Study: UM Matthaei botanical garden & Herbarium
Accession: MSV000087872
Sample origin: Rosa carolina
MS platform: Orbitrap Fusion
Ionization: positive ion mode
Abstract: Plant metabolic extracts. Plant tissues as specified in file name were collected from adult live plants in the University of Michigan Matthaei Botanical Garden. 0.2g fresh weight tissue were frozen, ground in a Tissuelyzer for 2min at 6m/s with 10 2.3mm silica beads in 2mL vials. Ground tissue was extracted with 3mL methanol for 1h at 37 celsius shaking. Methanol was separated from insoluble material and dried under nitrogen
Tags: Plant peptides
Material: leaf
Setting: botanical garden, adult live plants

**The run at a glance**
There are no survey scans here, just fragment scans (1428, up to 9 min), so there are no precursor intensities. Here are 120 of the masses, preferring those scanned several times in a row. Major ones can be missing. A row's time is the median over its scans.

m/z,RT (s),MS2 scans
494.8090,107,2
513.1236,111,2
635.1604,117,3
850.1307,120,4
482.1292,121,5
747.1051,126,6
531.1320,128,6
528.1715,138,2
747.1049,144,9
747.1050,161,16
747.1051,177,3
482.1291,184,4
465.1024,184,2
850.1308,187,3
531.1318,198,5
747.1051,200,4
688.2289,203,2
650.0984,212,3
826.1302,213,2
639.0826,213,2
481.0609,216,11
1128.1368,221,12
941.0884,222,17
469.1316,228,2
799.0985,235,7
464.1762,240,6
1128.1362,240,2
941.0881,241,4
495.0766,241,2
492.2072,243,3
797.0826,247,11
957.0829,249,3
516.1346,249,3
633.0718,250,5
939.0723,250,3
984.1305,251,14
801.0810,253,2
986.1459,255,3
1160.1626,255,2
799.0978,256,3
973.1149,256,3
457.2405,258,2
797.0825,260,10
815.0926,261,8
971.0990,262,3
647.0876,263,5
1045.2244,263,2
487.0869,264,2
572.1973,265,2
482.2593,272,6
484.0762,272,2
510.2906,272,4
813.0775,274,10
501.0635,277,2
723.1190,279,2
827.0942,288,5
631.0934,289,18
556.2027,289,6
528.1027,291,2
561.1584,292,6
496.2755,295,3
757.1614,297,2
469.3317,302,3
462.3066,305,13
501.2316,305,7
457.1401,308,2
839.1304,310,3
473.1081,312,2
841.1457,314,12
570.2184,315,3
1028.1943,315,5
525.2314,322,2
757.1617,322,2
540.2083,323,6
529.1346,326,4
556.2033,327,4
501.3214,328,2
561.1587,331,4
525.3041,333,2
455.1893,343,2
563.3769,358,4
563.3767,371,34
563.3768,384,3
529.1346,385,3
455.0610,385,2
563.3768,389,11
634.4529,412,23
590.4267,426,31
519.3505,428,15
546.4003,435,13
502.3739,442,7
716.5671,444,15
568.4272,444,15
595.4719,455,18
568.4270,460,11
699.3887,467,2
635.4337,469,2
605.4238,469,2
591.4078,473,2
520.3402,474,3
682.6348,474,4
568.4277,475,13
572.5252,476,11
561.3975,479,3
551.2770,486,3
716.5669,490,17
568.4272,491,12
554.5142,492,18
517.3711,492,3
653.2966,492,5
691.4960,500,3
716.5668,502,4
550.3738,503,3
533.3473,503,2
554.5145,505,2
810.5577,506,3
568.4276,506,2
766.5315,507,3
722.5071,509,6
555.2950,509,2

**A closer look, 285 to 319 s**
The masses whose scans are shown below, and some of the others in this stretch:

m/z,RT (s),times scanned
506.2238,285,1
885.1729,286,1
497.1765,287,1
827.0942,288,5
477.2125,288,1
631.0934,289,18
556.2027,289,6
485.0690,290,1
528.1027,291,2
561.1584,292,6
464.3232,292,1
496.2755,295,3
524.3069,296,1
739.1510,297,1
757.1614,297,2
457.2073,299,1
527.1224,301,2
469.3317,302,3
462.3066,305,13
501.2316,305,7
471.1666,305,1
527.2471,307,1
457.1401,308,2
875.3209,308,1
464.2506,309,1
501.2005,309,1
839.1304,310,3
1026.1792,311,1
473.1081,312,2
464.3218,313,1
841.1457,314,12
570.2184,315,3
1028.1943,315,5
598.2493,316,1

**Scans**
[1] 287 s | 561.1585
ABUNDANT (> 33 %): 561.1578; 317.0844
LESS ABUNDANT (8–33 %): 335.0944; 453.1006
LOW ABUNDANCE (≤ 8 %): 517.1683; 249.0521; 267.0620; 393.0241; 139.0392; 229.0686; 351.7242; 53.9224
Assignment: C25H30NaO13+; most likely C25H30O13 as [M+Na]+. No structure assigned. (p = 0.99).
Ranked candidates for C25H30O13 [M+Na]+: O=C(OCc1ccccc1)c1c(O)cccc1OC1OC(COC2OCC(O)C(O)C2O)C(O)C(O)C1O (in silico) (15%) | O=C(OCc1ccccc1)c1c(O)cccc1OC1OC(COC2OCC(O)(CO)C2O)C(O)C(O)C1O (8%) | none of these (77%)
Peaks: m/z 561.1578 precursor | m/z 517.1683 C24H30NaO11+ (loss of CO2) | m/z 453.1006 C18H22NaO12+ (loss of C7H8O) | m/z 335.0944 C11H20NaO10+ | m/z 317.0844 C11H18NaO9+ | m/z 267.0620 C14H12NaO4+ | m/z 249.0521 C14H10NaO3+ | m/z 229.0686 C8H14NaO6+ | m/z 139.0392 C7H7O3+

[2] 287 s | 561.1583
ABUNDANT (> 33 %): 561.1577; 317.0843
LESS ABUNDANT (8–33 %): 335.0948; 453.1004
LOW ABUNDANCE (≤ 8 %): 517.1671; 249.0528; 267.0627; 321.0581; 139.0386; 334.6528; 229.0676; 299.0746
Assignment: C25H30NaO13+; most likely C25H30O13 as [M+Na]+. No structure assigned. (p = 0.99).
Ranked candidates for C25H30O13 [M+Na]+: O=C(OCc1ccccc1)c1c(O)cccc1OC1OC(COC2OCC(O)C(O)C2O)C(O)C(O)C1O (in silico) (15%) | O=C(OCc1ccccc1)c1c(O)cccc1OC1OC(COC2OCC(O)(CO)C2O)C(O)C(O)C1O (8%) | none of these (77%)
Peaks: m/z 561.1577 precursor | m/z 517.1671 C24H30NaO11+ (loss of CO2) | m/z 453.1004 C18H22NaO12+ (loss of C7H8O) | m/z 335.0948 C11H20NaO10+ | m/z 321.0581 C13H14NaO8+ | m/z 317.0843 C11H18NaO9+ | m/z 267.0627 C14H12NaO4+ | m/z 249.0528 C14H10NaO3+ | m/z 139.0386 C7H7O3+

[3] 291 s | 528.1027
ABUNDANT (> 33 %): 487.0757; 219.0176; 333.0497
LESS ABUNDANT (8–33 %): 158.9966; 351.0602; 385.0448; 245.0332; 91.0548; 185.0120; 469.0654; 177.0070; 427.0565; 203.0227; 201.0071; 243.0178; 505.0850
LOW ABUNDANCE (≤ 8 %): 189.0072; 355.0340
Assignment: Low-mass fragments fit 91.0548 C7H7+. Possible markers: 91.0548 (benzyl or tropylium). Tentative formulas, best first: C18H28NO13P2+, score 0.18.

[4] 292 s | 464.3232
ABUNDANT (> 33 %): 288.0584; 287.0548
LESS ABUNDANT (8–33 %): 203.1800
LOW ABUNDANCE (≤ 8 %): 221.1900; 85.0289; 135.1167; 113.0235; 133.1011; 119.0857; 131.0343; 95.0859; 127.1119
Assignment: Best ion formula, uncertain: C23H46NO8+. Some main peaks are unassigned, so the spectrum may be mixed.

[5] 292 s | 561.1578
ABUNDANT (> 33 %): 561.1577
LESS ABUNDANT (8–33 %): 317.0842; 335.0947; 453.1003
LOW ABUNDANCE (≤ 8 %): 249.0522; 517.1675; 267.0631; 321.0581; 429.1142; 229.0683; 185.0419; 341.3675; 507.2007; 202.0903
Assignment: C25H30NaO13+; most likely C25H30O13 as [M+Na]+. No structure assigned. (p = 0.99).
Ranked candidates for C25H30O13 [M+Na]+: O=C(OCc1ccccc1)c1c(O)cccc1OC1OC(COC2OCC(O)C(O)C2O)C(O)C(O)C1O (in silico) (15%) | O=C(OCc1ccccc1)c1c(O)cccc1OC1OC(COC2OCC(O)(CO)C2O)C(O)C(O)C1O (8%) | none of these (77%)
Peaks: m/z 561.1577 precursor | m/z 517.1675 C24H30NaO11+ (loss of CO2) | m/z 453.1003 C18H22NaO12+ (loss of C7H8O) | m/z 429.1142 C20H22NaO9+ (loss of C5H8O4) | m/z 335.0947 C11H20NaO10+ | m/z 321.0581 C13H14NaO8+ | m/z 317.0842 C11H18NaO9+ | m/z 267.0631 C14H12NaO4+ | m/z 249.0522 C14H10NaO3+

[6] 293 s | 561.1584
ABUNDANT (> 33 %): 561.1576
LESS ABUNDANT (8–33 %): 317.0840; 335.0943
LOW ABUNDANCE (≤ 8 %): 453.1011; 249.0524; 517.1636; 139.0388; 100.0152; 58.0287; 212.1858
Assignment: C25H30NaO13+; most likely C25H30O13 as [M+Na]+. No structure assigned. (p = 0.97).
Ranked candidates for C25H30O13 [M+Na]+: O=C(OCc1ccccc1)c1c(O)cccc1OC1OC(COC2OCC(O)C(O)C2O)C(O)C(O)C1O (in silico) (15%) | O=C(OCc1ccccc1)c1c(O)cccc1OC1OC(COC2OCC(O)(CO)C2O)C(O)C(O)C1O (8%) | none of these (77%)
Peaks: m/z 561.1576 precursor | m/z 335.0943 C11H20NaO10+ | m/z 317.0840 C11H18NaO9+ | m/z 249.0524 C14H10NaO3+ | m/z 139.0388 C7H7O3+

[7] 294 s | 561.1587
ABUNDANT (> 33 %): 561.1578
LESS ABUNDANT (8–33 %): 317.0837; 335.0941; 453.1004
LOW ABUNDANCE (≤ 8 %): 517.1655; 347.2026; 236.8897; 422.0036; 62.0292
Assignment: C25H30NaO13+; most likely C25H30O13 as [M+Na]+. No structure assigned. (p = 0.95).
Ranked candidates for C25H30O13 [M+Na]+: O=C(OCc1ccccc1)c1c(O)cccc1OC1OC(COC2OCC(O)C(O)C2O)C(O)C(O)C1O (in silico) (15%) | O=C(OCc1ccccc1)c1c(O)cccc1OC1OC(COC2OCC(O)(CO)C2O)C(O)C(O)C1O (8%) | none of these (77%)
Peaks: m/z 561.1578 precursor | m/z 453.1004 C18H22NaO12+ (loss of C7H8O) | m/z 335.0941 C11H20NaO10+ | m/z 317.0837 C11H18NaO9+

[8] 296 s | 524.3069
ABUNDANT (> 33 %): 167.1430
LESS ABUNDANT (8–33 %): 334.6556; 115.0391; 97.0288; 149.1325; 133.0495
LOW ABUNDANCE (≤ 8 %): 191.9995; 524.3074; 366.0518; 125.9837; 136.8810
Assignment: [M+NH4]+ of C24H42O11; a weak lead is CC(O)C=CC1C(C)CC(OC2OC(COC3OCC(O)(CO)C3O)C(O)C(O)C2O)CC1(C)C or something close to it. A better scan would help confirm this. (p = 0.55).
Peaks: m/z 524.3074 precursor | m/z 167.1430 C11H19O+ | m/z 149.1325 C11H17+ | m/z 133.0495 C5H9O4+ | m/z 115.0391 C5H7O3+ | m/z 97.0288 C5H5O2+

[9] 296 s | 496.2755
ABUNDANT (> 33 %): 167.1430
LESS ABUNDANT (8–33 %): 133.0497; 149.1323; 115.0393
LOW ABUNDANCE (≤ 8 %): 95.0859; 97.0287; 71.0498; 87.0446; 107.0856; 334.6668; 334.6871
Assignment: C22H42NO11+; most likely C22H38O11 as [M+NH4]+. No structure assigned. (p = 0.98).
Peaks: m/z 167.1430 C11H19O+ | m/z 149.1323 C11H17+ | m/z 133.0497 C5H9O4+ | m/z 115.0393 C5H7O3+ | m/z 97.0287 C5H5O2+ | m/z 95.0859 C7H11+

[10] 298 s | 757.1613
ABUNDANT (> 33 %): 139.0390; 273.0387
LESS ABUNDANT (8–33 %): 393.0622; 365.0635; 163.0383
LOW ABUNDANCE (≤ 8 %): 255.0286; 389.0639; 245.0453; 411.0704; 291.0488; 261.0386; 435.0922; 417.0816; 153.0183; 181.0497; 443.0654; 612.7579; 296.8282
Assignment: Tentative formulas, best first: C36H37O14S2+, score 0.37.

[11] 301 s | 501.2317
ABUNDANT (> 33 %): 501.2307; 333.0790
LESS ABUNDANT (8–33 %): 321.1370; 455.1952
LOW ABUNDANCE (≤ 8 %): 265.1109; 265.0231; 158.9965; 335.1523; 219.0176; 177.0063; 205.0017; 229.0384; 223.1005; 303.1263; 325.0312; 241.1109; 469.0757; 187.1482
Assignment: Best ion formula, uncertain: C22H38NaO11+. A better scan would help confirm this.

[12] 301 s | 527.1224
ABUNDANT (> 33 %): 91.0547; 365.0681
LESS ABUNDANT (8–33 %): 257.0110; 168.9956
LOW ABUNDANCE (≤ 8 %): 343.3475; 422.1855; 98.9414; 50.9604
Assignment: Mass differences fit C6H10O5 to 365.0681. Low-mass fragments fit 91.0547 C7H7+. Possible markers: 91.0547 (benzyl or tropylium). Tentative formulas, best first: C23H27O12S+, score 0.47.

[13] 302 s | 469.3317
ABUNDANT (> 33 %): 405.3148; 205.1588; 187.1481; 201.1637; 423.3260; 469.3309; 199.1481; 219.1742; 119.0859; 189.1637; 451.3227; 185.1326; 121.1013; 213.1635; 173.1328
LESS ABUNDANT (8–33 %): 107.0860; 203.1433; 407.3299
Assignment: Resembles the [M+H]+ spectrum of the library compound (C=C(C)C1CCC2(C(=O)O)CCC3(C)C(CCC4C5(C)CCC(=O)C(C)(C)C5C(O)CC43C)C12, m/z 471.3469); the precursor differs by -H2. 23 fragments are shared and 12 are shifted. So [M+H]+ of C30H44O4. Probably two fewer hydrogens (one more ring or double bond); the site is not known. The link is tentative.
Peaks: m/z 469.3309 precursor | m/z 451.3227 C30H43O3+ (loss of H2O) | m/z 407.3299 C29H43O+ (loss of CH2O3) | m/z 405.3148 C29H41O+ (loss of CH2O2 + H2O) | m/z 219.1742 C15H23O+ | m/z 213.1635 C16H21+ | m/z 205.1588 C14H21O+ | m/z 203.1433 C14H19O+ | m/z 201.1637 C15H21+ | m/z 199.1481 C15H19+ | m/z 189.1637 C14H21+ | m/z 187.1481 C14H19+ | m/z 185.1326 C14H17+ | m/z 173.1328 C13H17+ | m/z 121.1013 C9H13+ | m/z 119.0859 C9H11+ | m/z 107.0860 C8H11+

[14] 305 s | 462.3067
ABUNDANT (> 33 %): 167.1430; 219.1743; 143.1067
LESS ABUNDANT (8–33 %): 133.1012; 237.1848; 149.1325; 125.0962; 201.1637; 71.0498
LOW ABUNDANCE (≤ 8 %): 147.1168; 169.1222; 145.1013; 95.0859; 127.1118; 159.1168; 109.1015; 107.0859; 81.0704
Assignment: C23H44NO8+; most likely C23H40O8 as [M+NH4]+. No structure assigned. (p = 0.81).
Peaks: m/z 237.1848 C15H25O2+ | m/z 219.1743 C15H23O+ | m/z 201.1637 C15H21+ | m/z 169.1222 C10H17O2+ | m/z 167.1430 C11H19O+ | m/z 159.1168 C12H15+ | m/z 149.1325 C11H17+ | m/z 147.1168 C11H15+ | m/z 145.1013 C11H13+ | m/z 143.1067 C8H15O2+ | m/z 133.1012 C10H13+ | m/z 127.1118 C8H15O+ | m/z 125.0962 C8H13O+ | m/z 109.1015 C8H13+ | m/z 107.0859 C8H11+ | m/z 95.0859 C7H11+ | m/z 81.0704 C6H9+ | m/z 71.0498 C4H7O+

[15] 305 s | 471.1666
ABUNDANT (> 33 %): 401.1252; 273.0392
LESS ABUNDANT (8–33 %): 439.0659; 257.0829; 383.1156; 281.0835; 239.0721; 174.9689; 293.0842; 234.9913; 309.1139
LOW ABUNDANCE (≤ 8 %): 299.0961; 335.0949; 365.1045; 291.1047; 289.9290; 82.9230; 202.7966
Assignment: Best ion formula, uncertain: C25H27O9+. A better scan would help confirm this. (p = 0.64).
Peaks: m/z 401.1252 C21H21O8+ (loss of C4H6O) | m/z 309.1139 C19H17O4+ (loss of C6H10O5) | m/z 273.0392 C14H9O6+ (loss of C11H18O3)

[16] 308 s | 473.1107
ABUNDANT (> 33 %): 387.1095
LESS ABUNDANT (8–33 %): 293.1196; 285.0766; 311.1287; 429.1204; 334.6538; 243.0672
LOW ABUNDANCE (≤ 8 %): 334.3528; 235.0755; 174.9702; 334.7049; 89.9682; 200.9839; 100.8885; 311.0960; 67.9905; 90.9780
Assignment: Mass differences fit CO2 to 429.1204, C3H2O3 to 387.1095.

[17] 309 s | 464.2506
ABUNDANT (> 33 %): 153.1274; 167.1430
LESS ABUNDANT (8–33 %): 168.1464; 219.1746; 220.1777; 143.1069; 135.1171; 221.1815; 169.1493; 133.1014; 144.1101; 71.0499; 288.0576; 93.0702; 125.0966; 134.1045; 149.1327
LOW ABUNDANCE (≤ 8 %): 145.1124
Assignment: C21H38NO10+; most likely C21H34O10 as [M+NH4]+. No structure assigned. A better scan would help confirm this. (p = 0.87).
Peaks: m/z 219.1746 C15H23O+ | m/z 167.1430 C11H19O+ | m/z 153.1274 C10H17O+ | m/z 149.1327 C11H17+ | m/z 143.1069 C8H15O2+ | m/z 135.1171 C10H15+ | m/z 133.1014 C10H13+ | m/z 125.0966 C8H13O+ | m/z 93.0702 C7H9+ | m/z 71.0499 C4H7O+

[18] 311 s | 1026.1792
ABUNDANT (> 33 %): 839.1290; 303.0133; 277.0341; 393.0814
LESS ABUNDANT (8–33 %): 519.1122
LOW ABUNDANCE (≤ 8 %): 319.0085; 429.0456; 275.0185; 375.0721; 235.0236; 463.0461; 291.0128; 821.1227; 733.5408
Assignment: Best ion formula, uncertain: C45H40NO27+. (p = 0.81). Likely class: Tannins.
Peaks: m/z 839.1290 C38H31O22+ (loss of C7H9NO5) | m/z 519.1122 C24H23O13+ | m/z 429.0456 C20H13O11+ | m/z 393.0814 C18H17O10+ | m/z 375.0721 C18H15O9+ | m/z 277.0341 C13H9O7+ | m/z 275.0185 C13H7O7+

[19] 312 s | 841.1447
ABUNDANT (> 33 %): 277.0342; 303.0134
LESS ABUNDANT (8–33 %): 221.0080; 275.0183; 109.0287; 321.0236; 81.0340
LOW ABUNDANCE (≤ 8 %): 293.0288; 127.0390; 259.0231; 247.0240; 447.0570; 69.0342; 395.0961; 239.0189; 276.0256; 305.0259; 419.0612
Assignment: Best ion formula, uncertain: C38H33O22+. (p = 0.64).
Peaks: m/z 321.0236 C14H9O9+ | m/z 293.0288 C13H9O8+ | m/z 277.0342 C13H9O7+ | m/z 275.0183 C13H7O7+ | m/z 127.0390 C6H7O3+ | m/z 109.0287 C6H5O2+ | m/z 81.0340 C5H5O+

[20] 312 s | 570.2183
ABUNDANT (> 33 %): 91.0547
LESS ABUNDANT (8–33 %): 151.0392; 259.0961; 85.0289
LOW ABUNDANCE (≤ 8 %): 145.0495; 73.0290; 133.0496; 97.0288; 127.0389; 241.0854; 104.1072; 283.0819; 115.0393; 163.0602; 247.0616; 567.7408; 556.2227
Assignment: C26H36NO13+; most likely C26H32O13 as [M+NH4]+. No structure assigned. (p = 0.98).
Peaks: m/z 259.0961 C15H15O4+ | m/z 151.0392 C8H7O3+ | m/z 145.0495 C6H9O4+ | m/z 133.0496 C5H9O4+ | m/z 127.0389 C6H7O3+ | m/z 97.0288 C5H5O2+ | m/z 91.0547 C7H7+ | m/z 85.0289 C4H5O2+ | m/z 73.0290 C3H5O2+

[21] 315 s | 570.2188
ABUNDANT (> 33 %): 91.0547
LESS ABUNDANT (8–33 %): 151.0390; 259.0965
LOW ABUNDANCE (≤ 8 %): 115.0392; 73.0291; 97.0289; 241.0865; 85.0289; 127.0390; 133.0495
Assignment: C26H36NO13+; most likely C26H32O13 as [M+NH4]+. No structure assigned. (p = 0.99).
Peaks: m/z 259.0965 C15H15O4+ | m/z 241.0865 C15H13O3+ | m/z 151.0390 C8H7O3+ | m/z 115.0392 C5H7O3+ | m/z 97.0289 C5H5O2+ | m/z 91.0547 C7H7+ | m/z 73.0291 C3H5O2+

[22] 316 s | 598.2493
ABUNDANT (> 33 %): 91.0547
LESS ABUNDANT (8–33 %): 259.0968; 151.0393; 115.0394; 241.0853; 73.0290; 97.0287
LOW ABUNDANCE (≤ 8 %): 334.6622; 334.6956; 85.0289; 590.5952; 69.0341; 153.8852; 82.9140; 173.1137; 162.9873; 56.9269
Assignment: C28H40NO13+; most likely C28H36O13 as [M+NH4]+. No structure assigned. (p = 0.83).
Peaks: m/z 259.0968 C15H15O4+ | m/z 241.0853 C15H13O3+ | m/z 151.0393 C8H7O3+ | m/z 115.0394 C5H7O3+ | m/z 97.0287 C5H5O2+ | m/z 91.0547 C7H7+ | m/z 85.0289 C4H5O2+ | m/z 73.0290 C3H5O2+ | m/z 69.0341 C4H5O+

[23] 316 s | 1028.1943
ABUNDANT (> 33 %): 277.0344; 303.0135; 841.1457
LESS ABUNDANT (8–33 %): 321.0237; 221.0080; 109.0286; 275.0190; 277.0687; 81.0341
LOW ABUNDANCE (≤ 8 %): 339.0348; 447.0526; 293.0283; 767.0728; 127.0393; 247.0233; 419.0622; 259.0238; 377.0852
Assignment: C45H42NO27+; most likely C45H38O27 as [M+NH4]+. No structure assigned. (p = 0.86).
Ranked candidates for C45H38O27 [M+NH4]+: CCCCOC(=O)CC1C(=O)OC2C3COC(=O)c4cc(O)c(O)c(O)c4-c4c(cc(O)c(O)c4O)C(=O)OC2C(OC(=O)c2cc(O)c(O)c4c2C1C(O)C(=O)O4)C(OC(=O)c1cc(O)c(O)c(O)c1)O3 (in silico) (15%) | none of these (85%)
Peaks: m/z 841.1457 C38H33O22+ (loss of C7H9NO5) | m/z 767.0728 C34H23O21+ | m/z 339.0348 C14H11O10+ | m/z 321.0237 C14H9O9+ | m/z 293.0283 C13H9O8+ | m/z 277.0344 C13H9O7+ | m/z 275.0190 C13H7O7+ | m/z 127.0393 C6H7O3+ | m/z 109.0286 C6H5O2+ | m/z 81.0341 C5H5O+

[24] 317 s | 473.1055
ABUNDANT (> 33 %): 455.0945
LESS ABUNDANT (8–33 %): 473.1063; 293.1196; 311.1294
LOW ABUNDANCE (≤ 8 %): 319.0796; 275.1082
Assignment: Best ion formula, uncertain: C21H22NaO11+. (p = 0.88).
Peaks: m/z 473.1063 precursor | m/z 455.0945 C21H20NaO10+ (loss of H2O) | m/z 319.0796 C14H16NaO7+ (loss of C7H6O4) | m/z 311.1294 C19H19O4+ (loss of C2H3NaO7)

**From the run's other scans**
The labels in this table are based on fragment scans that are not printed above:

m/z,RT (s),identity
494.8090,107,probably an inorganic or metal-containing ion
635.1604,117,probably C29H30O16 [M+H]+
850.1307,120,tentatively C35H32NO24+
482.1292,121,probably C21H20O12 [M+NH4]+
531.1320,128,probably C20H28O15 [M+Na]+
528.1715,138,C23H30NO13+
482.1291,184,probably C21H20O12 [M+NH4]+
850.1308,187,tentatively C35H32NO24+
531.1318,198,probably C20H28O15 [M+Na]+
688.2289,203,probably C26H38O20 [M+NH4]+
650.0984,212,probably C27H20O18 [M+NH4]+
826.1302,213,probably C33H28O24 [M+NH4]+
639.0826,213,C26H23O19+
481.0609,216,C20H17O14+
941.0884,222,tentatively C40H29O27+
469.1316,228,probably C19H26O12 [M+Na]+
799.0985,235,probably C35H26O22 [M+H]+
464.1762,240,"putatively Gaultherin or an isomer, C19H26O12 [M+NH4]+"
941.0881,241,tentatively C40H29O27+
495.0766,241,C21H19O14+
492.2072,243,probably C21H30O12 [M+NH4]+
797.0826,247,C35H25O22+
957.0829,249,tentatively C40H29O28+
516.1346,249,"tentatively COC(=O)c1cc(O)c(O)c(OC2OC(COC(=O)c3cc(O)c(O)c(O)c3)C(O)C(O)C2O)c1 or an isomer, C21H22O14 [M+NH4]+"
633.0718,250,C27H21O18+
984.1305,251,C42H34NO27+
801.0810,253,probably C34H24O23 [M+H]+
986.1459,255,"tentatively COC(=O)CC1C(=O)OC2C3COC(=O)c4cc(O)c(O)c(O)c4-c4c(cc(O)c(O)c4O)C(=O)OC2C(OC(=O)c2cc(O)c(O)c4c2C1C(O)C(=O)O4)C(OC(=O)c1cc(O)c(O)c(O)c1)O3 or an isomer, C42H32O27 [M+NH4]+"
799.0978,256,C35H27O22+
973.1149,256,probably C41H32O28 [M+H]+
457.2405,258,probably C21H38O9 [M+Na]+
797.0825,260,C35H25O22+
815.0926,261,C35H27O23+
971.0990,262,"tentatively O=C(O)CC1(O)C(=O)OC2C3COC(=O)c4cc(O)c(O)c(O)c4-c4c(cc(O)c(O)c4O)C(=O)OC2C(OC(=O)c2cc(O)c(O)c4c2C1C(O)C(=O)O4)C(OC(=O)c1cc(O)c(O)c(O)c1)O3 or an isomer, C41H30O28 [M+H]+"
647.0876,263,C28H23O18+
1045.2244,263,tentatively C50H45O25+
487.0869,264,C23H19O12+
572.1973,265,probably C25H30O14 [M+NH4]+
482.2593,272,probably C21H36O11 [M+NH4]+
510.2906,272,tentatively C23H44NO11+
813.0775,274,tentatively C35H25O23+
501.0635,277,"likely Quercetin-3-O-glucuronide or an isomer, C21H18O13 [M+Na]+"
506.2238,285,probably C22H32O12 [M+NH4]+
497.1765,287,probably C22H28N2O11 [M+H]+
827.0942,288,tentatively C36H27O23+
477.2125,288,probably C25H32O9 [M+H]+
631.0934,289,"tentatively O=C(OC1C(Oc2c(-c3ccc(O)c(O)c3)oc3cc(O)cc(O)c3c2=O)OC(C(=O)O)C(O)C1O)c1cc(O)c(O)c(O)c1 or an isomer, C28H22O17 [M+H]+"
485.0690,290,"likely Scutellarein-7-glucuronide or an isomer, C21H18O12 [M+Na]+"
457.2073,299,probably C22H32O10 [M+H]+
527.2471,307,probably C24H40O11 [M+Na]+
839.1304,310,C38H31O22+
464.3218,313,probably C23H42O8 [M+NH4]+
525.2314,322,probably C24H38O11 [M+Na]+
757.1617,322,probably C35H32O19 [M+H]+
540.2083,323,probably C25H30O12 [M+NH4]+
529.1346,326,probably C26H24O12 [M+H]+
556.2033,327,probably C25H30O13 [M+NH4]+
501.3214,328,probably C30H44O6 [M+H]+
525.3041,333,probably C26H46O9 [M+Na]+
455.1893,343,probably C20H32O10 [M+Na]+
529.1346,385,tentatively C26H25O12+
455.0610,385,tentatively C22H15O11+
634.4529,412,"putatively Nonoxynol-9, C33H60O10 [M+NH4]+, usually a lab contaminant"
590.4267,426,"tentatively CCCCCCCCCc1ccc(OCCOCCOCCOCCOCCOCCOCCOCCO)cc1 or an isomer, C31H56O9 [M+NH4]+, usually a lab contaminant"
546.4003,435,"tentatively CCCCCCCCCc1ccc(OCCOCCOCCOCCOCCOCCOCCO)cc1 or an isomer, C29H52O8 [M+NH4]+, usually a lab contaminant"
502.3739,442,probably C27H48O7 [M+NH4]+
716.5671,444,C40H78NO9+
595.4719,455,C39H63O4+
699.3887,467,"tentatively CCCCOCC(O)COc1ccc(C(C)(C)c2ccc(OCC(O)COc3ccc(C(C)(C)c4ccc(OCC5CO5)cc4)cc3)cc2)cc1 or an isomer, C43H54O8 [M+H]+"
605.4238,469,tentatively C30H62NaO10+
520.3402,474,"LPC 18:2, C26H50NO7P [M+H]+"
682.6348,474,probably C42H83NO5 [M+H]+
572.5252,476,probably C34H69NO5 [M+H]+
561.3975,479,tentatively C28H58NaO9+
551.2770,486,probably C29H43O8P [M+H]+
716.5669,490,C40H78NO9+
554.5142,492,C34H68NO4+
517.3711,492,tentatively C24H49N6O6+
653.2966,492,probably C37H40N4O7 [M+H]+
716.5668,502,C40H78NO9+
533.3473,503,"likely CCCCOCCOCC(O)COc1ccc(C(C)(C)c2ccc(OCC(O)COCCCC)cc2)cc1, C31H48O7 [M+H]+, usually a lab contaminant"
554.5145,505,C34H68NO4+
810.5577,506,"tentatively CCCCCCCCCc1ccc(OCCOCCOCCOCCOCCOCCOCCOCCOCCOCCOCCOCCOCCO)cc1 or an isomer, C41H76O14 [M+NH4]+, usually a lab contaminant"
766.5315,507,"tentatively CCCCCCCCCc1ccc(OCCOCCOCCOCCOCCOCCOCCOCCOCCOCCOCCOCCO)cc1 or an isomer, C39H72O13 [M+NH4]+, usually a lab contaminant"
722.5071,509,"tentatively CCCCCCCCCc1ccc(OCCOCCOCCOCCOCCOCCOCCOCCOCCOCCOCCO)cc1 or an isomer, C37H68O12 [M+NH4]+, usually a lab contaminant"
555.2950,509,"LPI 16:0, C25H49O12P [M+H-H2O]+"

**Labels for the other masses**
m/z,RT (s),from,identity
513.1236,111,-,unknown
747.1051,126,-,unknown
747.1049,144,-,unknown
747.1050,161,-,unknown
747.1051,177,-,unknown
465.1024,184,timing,probably [M+H]+ of the molecule that gives 482.1291 (C21H20O12)
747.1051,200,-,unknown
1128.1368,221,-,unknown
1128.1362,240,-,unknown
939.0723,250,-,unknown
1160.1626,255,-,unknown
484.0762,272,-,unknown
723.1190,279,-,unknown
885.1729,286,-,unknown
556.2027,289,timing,probably [M+NH4]+ of the molecule that gives 561.1584 (C25H30O13)
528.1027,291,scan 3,unknown
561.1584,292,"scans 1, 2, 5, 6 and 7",probably C25H30O13 [M+Na]+
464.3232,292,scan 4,tentatively C23H46NO8+ (the spectrum may be mixed)
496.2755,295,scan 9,probably C22H38O11 [M+NH4]+
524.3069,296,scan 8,"tentatively CC(O)C=CC1C(C)CC(OC2OC(COC3OCC(O)(CO)C3O)C(O)C(O)C2O)CC1(C)C or an isomer, C24H42O11 [M+NH4]+"
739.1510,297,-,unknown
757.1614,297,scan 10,unknown
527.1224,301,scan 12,unknown
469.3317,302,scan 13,probably C30H44O4 [M+H]+
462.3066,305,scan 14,probably C23H40O8 [M+NH4]+
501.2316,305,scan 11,tentatively C22H38NaO11+
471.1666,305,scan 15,tentatively C25H27O9+
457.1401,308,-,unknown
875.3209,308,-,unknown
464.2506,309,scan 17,probably C21H34O10 [M+NH4]+
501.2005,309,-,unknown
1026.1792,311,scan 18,tentatively C45H40NO27+
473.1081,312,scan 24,tentatively C21H22NaO11+
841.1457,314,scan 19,tentatively C38H33O22+
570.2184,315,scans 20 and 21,probably C26H32O13 [M+NH4]+
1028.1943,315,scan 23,probably C45H38O27 [M+NH4]+
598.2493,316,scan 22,probably C28H36O13 [M+NH4]+
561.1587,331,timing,probably [M+Na]+ of the molecule that gives 556.2033 (C25H30O13)
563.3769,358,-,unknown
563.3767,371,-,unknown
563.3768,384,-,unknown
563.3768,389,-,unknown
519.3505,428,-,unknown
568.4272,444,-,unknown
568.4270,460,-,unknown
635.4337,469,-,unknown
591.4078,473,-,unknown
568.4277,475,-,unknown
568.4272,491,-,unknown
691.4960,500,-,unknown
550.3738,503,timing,"probably [M+NH4]+ of the molecule that gives 533.3473 (C31H48O7), usually a lab contaminant"
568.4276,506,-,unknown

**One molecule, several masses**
- At 184 s, 2 masses probably come from one molecule, C21H20O12: 482.1291 [M+NH4]+ and 465.1024 [M+H]+.
- At 292 s, 2 masses probably come from one molecule, C25H30O13: 561.1584 [M+Na]+ and 556.2027 [M+NH4]+.
- At 327 s, 2 masses probably come from one molecule, C25H30O13: 556.2033 [M+NH4]+ and 561.1587 [M+Na]+.
- At 503 s, 2 masses probably come from one molecule, likely CCCCOCCOCC(O)COc1ccc(C(C)(C)c2ccc(OCC(O)COCCCC)cc2)cc1 (C31H48O7), usually a lab contaminant: 533.3473 [M+H]+ and 550.3738 [M+NH4]+.